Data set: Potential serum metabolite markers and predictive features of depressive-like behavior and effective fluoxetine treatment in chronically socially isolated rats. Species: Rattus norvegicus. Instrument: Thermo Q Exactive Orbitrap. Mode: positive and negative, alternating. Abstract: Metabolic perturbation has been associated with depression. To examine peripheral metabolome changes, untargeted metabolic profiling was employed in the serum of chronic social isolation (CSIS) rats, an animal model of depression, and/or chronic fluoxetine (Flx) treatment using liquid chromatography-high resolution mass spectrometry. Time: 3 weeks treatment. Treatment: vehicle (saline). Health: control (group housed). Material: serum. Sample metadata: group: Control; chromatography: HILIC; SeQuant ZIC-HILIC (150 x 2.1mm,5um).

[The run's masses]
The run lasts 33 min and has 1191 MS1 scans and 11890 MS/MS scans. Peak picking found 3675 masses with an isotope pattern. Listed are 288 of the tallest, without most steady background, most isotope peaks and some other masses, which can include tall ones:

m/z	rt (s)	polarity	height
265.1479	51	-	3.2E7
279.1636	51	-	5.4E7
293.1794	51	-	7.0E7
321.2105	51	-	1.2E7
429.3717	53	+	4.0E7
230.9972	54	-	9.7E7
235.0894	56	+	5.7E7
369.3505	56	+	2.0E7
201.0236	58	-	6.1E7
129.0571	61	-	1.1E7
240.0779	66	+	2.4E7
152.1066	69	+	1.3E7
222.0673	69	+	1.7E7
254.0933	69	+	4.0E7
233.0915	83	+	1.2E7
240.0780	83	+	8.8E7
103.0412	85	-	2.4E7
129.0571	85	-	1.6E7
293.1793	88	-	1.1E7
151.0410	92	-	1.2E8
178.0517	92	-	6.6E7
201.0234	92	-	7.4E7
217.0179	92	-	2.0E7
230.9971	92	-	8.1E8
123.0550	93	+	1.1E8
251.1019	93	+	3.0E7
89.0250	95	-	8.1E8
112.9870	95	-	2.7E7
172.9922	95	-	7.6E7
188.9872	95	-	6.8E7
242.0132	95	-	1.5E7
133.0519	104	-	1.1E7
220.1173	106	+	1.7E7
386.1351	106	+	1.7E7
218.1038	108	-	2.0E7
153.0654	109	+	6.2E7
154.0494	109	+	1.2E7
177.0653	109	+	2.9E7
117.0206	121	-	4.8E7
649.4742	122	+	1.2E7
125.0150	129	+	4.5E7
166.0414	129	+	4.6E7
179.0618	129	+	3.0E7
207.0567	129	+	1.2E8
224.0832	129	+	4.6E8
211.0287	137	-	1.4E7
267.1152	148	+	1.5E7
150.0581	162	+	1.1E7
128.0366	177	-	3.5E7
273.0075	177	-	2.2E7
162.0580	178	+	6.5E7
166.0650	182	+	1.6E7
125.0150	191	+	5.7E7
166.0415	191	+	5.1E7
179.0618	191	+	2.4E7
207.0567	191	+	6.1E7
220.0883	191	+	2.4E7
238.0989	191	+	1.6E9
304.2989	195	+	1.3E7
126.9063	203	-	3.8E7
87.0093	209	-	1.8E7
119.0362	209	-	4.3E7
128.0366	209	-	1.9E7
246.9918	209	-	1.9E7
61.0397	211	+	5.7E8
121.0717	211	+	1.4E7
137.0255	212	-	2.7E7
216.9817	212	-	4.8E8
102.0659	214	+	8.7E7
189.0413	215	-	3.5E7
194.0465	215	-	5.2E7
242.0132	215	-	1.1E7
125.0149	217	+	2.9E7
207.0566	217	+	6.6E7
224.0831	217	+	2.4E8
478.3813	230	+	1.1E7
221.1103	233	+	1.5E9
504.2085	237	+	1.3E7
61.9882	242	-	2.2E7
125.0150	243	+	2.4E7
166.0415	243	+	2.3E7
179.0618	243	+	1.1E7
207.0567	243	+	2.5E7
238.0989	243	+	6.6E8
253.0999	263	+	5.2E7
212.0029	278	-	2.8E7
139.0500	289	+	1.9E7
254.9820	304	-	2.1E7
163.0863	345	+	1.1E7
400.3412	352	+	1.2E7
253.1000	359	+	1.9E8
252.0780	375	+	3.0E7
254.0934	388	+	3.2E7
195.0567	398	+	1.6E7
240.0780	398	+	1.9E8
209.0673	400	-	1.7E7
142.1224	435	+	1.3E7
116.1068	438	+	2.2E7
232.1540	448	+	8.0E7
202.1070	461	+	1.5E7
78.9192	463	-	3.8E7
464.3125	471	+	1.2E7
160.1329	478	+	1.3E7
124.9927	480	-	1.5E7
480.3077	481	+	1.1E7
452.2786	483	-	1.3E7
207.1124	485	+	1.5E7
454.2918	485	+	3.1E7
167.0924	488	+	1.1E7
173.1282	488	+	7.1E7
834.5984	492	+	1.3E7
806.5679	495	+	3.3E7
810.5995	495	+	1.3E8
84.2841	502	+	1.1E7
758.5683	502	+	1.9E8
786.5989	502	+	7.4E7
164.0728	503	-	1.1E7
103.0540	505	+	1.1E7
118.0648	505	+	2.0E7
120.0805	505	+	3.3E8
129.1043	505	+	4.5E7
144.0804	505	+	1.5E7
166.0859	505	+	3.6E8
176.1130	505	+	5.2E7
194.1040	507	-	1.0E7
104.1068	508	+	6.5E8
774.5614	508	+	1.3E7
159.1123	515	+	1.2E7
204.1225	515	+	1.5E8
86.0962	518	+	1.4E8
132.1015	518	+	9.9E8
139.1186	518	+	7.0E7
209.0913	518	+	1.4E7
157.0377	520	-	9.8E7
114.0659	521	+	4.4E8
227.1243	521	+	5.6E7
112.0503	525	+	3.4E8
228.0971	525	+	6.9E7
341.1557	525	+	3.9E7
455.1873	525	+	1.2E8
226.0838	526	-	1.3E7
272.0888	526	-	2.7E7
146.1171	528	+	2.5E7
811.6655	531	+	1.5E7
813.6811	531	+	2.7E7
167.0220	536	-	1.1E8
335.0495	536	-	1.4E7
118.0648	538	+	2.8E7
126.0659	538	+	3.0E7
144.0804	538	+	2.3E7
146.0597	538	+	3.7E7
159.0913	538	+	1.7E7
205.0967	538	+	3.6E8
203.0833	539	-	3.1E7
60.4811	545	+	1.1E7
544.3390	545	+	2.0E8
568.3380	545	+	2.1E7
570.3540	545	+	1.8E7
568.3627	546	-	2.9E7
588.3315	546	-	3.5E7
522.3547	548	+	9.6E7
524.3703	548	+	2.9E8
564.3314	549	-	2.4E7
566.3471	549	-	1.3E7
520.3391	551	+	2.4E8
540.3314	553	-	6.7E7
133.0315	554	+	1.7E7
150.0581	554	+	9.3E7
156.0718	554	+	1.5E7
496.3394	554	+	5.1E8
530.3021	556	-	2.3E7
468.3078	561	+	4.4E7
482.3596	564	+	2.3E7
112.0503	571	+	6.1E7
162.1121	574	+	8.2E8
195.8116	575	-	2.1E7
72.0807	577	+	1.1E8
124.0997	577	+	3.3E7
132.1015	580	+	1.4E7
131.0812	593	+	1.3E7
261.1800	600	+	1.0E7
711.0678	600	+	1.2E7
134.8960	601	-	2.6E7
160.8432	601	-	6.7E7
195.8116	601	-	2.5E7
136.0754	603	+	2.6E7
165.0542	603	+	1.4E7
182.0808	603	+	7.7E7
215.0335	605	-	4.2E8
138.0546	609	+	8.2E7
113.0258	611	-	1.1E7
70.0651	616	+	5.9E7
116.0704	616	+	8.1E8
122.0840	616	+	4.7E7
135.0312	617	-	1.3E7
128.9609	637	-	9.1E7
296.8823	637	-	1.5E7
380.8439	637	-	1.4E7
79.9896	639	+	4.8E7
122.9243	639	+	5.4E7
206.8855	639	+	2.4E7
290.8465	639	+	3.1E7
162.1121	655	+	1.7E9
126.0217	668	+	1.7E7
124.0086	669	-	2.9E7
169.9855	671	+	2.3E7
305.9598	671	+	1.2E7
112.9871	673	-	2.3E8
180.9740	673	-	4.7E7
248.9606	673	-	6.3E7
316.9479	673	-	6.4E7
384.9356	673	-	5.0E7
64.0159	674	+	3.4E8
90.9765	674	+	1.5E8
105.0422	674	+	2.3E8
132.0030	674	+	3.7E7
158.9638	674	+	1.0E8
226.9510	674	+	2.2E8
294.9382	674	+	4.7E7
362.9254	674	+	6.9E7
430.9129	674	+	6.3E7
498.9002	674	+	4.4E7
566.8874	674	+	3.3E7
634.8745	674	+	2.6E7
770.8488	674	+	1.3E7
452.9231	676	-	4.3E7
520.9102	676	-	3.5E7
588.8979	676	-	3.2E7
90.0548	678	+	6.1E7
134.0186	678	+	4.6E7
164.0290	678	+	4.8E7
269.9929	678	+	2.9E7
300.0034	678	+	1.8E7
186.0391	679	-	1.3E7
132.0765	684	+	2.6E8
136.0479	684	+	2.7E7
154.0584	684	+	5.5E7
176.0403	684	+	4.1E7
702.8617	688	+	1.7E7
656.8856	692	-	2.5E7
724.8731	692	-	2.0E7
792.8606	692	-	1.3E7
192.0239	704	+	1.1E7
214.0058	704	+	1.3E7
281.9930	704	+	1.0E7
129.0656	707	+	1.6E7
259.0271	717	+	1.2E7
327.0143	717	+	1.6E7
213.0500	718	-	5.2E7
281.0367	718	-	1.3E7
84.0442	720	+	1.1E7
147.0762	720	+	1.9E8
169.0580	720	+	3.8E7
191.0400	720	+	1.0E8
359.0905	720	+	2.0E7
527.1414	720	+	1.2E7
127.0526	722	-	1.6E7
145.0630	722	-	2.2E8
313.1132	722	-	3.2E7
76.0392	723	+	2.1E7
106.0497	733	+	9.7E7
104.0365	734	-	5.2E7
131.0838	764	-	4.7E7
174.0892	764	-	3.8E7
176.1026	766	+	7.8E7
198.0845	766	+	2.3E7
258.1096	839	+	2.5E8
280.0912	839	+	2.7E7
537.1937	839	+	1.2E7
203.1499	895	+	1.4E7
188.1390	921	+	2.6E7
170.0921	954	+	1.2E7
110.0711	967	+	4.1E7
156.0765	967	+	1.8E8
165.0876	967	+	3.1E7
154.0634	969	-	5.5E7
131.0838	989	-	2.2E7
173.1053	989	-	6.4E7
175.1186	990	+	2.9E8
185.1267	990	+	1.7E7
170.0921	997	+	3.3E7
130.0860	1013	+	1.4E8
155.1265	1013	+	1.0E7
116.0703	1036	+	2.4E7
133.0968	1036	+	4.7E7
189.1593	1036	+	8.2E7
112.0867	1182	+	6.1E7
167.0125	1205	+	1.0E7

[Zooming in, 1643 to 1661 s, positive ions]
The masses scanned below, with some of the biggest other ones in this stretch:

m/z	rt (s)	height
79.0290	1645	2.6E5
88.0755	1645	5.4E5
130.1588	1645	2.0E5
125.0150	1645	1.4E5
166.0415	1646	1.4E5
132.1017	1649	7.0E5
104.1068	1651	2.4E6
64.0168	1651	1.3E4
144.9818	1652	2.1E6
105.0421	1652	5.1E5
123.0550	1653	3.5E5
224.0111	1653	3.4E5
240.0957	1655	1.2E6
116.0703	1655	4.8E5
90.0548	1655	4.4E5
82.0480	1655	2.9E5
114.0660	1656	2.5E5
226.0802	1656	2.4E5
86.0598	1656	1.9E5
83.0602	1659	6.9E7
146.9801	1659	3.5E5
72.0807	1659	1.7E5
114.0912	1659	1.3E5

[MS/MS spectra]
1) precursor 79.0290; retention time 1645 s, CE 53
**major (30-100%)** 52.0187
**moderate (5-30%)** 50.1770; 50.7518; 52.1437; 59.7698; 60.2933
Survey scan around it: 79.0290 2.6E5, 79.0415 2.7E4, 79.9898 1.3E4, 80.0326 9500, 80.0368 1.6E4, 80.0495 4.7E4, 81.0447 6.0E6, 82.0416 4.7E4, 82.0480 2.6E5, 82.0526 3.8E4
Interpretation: C4H3N2+; most likely C4H2N2 as [M+H]+. No structure assigned. This scan alone may not settle the call. Estimated probability 0.83.
Assigned peaks: 52.0187 C3H2N+ loss of HCN
Possible structures for C4H2N2 [M+H]+ (probability): fumaronitrile, N#CC=CC#N 10%; 2,6-diazabicyclo[2.2.0]hexa-1(6),2,4-triene, c1nc2ncc1-2 3%; something else 87%

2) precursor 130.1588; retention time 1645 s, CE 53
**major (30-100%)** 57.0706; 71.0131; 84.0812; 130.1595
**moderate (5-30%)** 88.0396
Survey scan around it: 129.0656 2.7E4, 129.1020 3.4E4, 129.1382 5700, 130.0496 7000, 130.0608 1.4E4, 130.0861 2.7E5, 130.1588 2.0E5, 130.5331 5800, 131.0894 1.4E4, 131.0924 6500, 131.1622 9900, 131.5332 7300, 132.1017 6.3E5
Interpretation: Ion formula C8H20N+; adduct and structure open. The spectrum may be mixed.

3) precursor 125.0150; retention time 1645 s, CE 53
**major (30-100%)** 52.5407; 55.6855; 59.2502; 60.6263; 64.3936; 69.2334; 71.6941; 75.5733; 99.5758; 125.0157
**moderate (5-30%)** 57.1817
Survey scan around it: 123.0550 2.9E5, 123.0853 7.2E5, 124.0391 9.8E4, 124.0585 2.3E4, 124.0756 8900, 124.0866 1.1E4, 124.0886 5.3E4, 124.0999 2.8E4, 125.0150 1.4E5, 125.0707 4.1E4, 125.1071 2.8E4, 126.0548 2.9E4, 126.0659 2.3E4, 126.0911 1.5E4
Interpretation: Ion formula C7H6Cl+; adduct and structure open. May be an in-source fragment. Much of the strong signal is not assigned to this ion.

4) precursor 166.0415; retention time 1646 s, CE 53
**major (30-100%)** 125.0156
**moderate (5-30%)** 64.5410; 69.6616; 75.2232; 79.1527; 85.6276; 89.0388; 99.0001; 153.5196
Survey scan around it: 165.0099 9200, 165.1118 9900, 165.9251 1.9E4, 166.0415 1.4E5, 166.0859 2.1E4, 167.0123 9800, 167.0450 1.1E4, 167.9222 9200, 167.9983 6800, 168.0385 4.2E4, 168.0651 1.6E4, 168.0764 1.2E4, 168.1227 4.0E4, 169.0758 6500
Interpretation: Ion formula C9H9ClN+; adduct and structure open. Estimated probability 0.99. Class: Benzene and substituted derivatives.
Assigned peaks: 89.0388 C7H5+ loss of C2H4ClN; 99.0001 C5H4Cl+ loss of C4H5N; 125.0156 C7H6Cl+ loss of C2H3N

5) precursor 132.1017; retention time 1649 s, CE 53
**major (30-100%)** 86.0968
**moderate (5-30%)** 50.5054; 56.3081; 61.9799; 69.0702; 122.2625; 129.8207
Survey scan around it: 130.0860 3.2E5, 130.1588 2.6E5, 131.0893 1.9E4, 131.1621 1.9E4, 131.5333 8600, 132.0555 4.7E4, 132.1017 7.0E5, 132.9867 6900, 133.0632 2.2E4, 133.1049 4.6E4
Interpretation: C6H14NO2+; most likely C6H13NO2 as [M+H]+. No structure assigned. Estimated probability 0.77.
Assigned peaks: 69.0702 C5H9+ loss of CH5NO2; 86.0968 C5H12N+ loss of CH2O2
Possible structures for C6H13NO2 [M+H]+ (probability): Isoleucine, CCC(C)C(N)C(=O)O 41%; Leucine, CC(C)CC(N)C(=O)O 14%; 2-hydroxy-3-methylpentanamide, CCC(C)C(O)C(N)=O 6%; something else 39%

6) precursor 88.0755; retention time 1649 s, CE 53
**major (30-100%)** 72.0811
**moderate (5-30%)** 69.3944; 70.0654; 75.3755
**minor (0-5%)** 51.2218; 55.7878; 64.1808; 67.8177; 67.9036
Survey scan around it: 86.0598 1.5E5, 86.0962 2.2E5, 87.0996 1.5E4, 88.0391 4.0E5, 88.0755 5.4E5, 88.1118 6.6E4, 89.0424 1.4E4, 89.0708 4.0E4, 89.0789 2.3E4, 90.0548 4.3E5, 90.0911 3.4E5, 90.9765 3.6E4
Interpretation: Ion formula C4H10NO+; adduct and structure open.

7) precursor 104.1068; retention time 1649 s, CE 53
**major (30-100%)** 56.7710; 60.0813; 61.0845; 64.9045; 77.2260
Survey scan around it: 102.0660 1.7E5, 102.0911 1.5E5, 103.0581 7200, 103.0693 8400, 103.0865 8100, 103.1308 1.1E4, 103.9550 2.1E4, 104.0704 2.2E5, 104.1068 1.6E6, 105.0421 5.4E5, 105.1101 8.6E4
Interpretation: Ion formula C5H14NO+; adduct and structure open. Much of the strong signal is not assigned to this ion.

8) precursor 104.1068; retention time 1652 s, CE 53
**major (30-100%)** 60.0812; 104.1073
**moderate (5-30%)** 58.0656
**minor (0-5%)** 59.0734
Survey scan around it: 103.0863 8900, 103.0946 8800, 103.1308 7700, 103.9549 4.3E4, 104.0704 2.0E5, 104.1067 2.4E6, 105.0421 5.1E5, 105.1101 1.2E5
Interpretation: [M]+ of C5H14NO; best candidate, uncertain: Choline, C[N+](C)(C)CCO. Estimated probability 0.67. Class: Organonitrogen compounds.
Assigned peaks: 58.0656 C3H8N+ loss of C2H6O; 60.0812 C3H10N+ loss of C2H4O; 104.1073 precursor
Possible structures for C5H14NO [M]+ (probability): Choline, C[N+](C)(C)CCO 67%; something else 33%

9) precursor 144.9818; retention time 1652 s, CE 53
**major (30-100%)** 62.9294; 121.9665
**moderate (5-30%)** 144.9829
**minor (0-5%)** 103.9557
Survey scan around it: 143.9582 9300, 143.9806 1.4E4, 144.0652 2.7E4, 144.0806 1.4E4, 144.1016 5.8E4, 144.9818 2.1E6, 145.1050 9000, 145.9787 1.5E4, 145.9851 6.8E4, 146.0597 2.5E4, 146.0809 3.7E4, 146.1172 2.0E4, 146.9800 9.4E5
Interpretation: Likely inorganic or metal-containing ion. Estimated probability 0.80.

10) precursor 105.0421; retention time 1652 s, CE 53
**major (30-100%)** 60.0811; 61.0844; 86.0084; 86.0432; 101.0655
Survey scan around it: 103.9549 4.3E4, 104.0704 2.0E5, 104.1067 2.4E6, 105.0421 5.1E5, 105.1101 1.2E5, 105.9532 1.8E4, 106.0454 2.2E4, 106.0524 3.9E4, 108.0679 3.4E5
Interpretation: Ion formula C4H6N2Na+; adduct and structure open. Another ion of the same compound would help confirm this.

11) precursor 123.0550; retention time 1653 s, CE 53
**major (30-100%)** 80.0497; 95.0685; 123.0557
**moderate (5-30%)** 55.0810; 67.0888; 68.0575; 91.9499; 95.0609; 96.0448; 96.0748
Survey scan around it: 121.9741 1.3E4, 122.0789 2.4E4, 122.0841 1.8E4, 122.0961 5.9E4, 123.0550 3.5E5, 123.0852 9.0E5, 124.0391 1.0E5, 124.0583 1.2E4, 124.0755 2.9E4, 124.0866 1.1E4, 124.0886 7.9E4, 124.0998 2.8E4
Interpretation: Ion formula C6H7N2O+; adduct and structure open. The spectrum may be mixed.

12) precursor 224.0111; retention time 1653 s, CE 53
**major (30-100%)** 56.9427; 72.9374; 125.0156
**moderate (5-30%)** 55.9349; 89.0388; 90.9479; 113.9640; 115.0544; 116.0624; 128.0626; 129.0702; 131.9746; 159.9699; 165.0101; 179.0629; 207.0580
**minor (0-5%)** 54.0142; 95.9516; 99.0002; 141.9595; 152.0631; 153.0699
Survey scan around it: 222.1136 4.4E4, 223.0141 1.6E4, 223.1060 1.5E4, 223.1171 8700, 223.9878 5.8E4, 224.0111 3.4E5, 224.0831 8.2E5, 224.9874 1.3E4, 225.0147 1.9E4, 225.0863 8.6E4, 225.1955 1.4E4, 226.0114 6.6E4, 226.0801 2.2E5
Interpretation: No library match. No formula scored well. The spectrum may be mixed.

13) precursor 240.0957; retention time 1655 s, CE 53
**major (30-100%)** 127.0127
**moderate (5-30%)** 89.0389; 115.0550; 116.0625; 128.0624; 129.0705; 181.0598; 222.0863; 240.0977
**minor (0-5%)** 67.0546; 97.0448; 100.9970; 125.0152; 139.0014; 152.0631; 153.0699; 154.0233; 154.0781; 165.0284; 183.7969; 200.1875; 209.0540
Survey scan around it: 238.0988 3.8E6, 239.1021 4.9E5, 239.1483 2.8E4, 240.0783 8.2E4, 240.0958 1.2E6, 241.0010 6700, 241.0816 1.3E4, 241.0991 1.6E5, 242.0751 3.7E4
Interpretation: Ion formula C13H17ClNO+; adduct and structure open. The selected precursor is its M+2 isotope peak.

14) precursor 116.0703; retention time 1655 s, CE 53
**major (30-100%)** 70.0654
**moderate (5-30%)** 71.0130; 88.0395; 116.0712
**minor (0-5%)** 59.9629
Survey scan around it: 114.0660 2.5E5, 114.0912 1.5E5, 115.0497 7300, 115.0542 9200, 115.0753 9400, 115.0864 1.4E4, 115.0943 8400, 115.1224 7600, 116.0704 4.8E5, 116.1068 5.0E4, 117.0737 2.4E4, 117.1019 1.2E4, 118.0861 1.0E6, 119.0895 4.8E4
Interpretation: [M+H]+ of C5H9NO2; best candidate, uncertain: Proline, O=C(O)C1CCCN1. Estimated probability 0.59.
Assigned peaks: 70.0654 C4H8N+ loss of CH2O2; 71.0130 C3H3O2+ loss of C2H7N; 88.0395 C3H6NO2+ loss of C2H4; 116.0712 precursor
Possible structures for C5H9NO2 [M+H]+ (probability): Proline, O=C(O)C1CCCN1 59%; something else 41%

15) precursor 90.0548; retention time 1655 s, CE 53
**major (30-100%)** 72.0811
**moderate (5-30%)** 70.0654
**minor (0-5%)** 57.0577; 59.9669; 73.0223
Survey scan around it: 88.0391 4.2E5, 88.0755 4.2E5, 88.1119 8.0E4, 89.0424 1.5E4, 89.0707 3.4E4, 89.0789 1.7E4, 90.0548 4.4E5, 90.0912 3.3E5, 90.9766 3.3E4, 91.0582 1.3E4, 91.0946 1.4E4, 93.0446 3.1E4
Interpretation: Ion formula C3H8NO2+; adduct and structure open. Much of the strong signal is not assigned to this ion.

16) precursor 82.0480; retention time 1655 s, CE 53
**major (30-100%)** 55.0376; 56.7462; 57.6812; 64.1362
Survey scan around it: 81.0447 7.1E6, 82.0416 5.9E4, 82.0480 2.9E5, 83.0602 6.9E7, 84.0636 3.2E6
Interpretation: Ion formula C4H5N2+; adduct and structure open. The selected precursor is its M+1 isotope peak.

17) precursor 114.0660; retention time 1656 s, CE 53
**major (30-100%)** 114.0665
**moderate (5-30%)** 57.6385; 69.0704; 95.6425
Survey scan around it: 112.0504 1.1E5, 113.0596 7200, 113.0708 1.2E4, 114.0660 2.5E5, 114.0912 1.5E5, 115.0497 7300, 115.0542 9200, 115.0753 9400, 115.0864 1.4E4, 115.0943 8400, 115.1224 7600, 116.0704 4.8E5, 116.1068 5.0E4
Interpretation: Tentative composition C4H8N3O+. This scan alone may not settle the call.

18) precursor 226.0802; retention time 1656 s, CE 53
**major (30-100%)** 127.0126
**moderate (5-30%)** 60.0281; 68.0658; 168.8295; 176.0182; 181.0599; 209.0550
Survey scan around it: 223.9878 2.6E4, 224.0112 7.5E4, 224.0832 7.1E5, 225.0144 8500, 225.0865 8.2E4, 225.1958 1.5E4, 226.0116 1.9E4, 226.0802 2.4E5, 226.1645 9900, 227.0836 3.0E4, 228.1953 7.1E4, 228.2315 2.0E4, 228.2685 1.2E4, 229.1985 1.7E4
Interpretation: Ion formula C12H15ClNO+; adduct and structure open. The selected precursor is its M+2 isotope peak.

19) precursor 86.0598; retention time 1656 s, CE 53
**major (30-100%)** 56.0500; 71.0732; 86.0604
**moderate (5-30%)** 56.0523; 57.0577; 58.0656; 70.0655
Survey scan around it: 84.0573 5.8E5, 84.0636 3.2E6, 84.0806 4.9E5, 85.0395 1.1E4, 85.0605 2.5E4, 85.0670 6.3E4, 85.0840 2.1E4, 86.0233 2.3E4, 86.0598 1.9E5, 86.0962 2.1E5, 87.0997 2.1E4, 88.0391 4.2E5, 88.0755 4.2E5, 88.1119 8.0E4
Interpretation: C4H8NO+; most likely C4H7NO as [M+H]+. No structure assigned. The spectrum may be mixed.

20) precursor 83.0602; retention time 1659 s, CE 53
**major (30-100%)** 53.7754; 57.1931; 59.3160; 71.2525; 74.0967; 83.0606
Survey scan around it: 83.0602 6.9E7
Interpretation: Ion formula C4H7N2+; adduct and structure open. This scan alone may not settle the call. Much of the strong signal is not assigned to this ion.

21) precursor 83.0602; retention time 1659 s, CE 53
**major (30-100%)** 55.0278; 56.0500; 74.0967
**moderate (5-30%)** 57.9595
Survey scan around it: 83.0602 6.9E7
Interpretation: C4H7N2+; most likely C4H6N2 as [M+H]+. No structure assigned. Estimated probability 0.77.
Assigned peaks: 56.0500 C3H6N+ loss of HCN
Possible structures for C4H6N2 [M+H]+ (probability): Fomepizole, Cc1cn[nH]c1 33%; 4-methylimidazole, Cc1cnc[nH]1 6%; 1-Methylimidazole, Cn1ccnc1 6%; something else 55%

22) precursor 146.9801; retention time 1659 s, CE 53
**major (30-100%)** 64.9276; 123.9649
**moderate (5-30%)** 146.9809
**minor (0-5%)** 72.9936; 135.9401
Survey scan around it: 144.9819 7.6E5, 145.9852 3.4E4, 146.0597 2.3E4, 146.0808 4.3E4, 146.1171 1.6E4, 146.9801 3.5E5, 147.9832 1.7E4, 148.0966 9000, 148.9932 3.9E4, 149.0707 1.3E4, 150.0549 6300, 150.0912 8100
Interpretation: Likely inorganic or metal-containing ion. Estimated probability 0.65.

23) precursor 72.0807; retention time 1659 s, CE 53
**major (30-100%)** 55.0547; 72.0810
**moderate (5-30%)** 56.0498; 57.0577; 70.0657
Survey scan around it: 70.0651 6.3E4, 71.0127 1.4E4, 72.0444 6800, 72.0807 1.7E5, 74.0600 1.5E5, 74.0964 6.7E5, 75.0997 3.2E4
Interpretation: Ion formula C4H10N+; adduct and structure open. Estimated probability 1.00.
Assigned peaks: 55.0547 C4H7+ loss of NH3; 56.0498 C3H6N+ loss of CH4; 72.0810 precursor

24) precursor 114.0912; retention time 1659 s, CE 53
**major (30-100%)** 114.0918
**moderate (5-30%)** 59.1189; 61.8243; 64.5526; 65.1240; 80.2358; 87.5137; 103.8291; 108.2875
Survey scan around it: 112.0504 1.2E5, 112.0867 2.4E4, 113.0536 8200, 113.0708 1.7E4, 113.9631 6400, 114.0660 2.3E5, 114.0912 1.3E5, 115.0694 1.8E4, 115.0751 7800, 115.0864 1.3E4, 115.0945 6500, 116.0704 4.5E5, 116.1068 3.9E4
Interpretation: Tentative composition C6H12NO+. This scan alone may not settle the call. The spectrum may be mixed.

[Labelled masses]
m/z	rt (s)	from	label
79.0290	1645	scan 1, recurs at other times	probably C4H2N2 [M+H]+ (perhaps background, or a peak's tail)
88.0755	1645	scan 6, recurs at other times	probably C4H10NO+ (perhaps background, or a peak's tail)
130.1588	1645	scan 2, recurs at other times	probably C8H20N+ (the spectrum may be mixed) (perhaps background, or a peak's tail)
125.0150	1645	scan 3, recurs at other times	probably C7H6Cl+ (the spectrum may be mixed) (perhaps background, or a peak's tail)
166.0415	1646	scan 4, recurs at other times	C9H9ClN+ (perhaps background, or a peak's tail)
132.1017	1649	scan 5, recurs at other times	probably C6H13NO2 [M+H]+ (perhaps background, or a peak's tail)
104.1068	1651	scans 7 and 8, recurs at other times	tentatively Choline, C5H14NO [M]+ (perhaps background, or a peak's tail)
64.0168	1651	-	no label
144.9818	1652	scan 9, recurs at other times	probably an inorganic or metal-containing ion (perhaps background, or a peak's tail)
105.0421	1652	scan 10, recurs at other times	probably C4H6N2Na+ (perhaps background, or a peak's tail)
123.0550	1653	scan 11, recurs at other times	probably C6H7N2O+ (the spectrum may be mixed) (perhaps background, or a peak's tail)
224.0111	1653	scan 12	no label
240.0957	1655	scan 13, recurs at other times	perhaps an isotope peak of C13H17ClNO+ (perhaps background, or a peak's tail)
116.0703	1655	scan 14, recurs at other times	tentatively Proline, C5H9NO2 [M+H]+ (perhaps background, or a peak's tail)
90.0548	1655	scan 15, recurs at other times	probably C3H8NO2+ (the spectrum may be mixed) (perhaps background, or a peak's tail)
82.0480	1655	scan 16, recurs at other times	perhaps an isotope peak of C4H5N2+ (perhaps background, or a peak's tail)
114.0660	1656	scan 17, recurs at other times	tentatively C4H8N3O+ (perhaps background, or a peak's tail)
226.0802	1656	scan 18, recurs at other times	perhaps an isotope peak of C12H15ClNO+ (perhaps background, or a peak's tail)
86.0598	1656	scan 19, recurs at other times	probably C4H7NO [M+H]+ (the spectrum may be mixed) (perhaps background, or a peak's tail)
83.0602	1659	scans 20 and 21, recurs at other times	probably C4H6N2 [M+H]+ (perhaps background, or a peak's tail)
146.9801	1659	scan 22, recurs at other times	probably an inorganic or metal-containing ion (perhaps background, or a peak's tail)
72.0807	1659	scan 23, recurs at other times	C4H10N+ (perhaps background, or a peak's tail)
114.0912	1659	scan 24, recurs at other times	tentatively C6H12NO+ (the spectrum may be mixed) (perhaps background, or a peak's tail)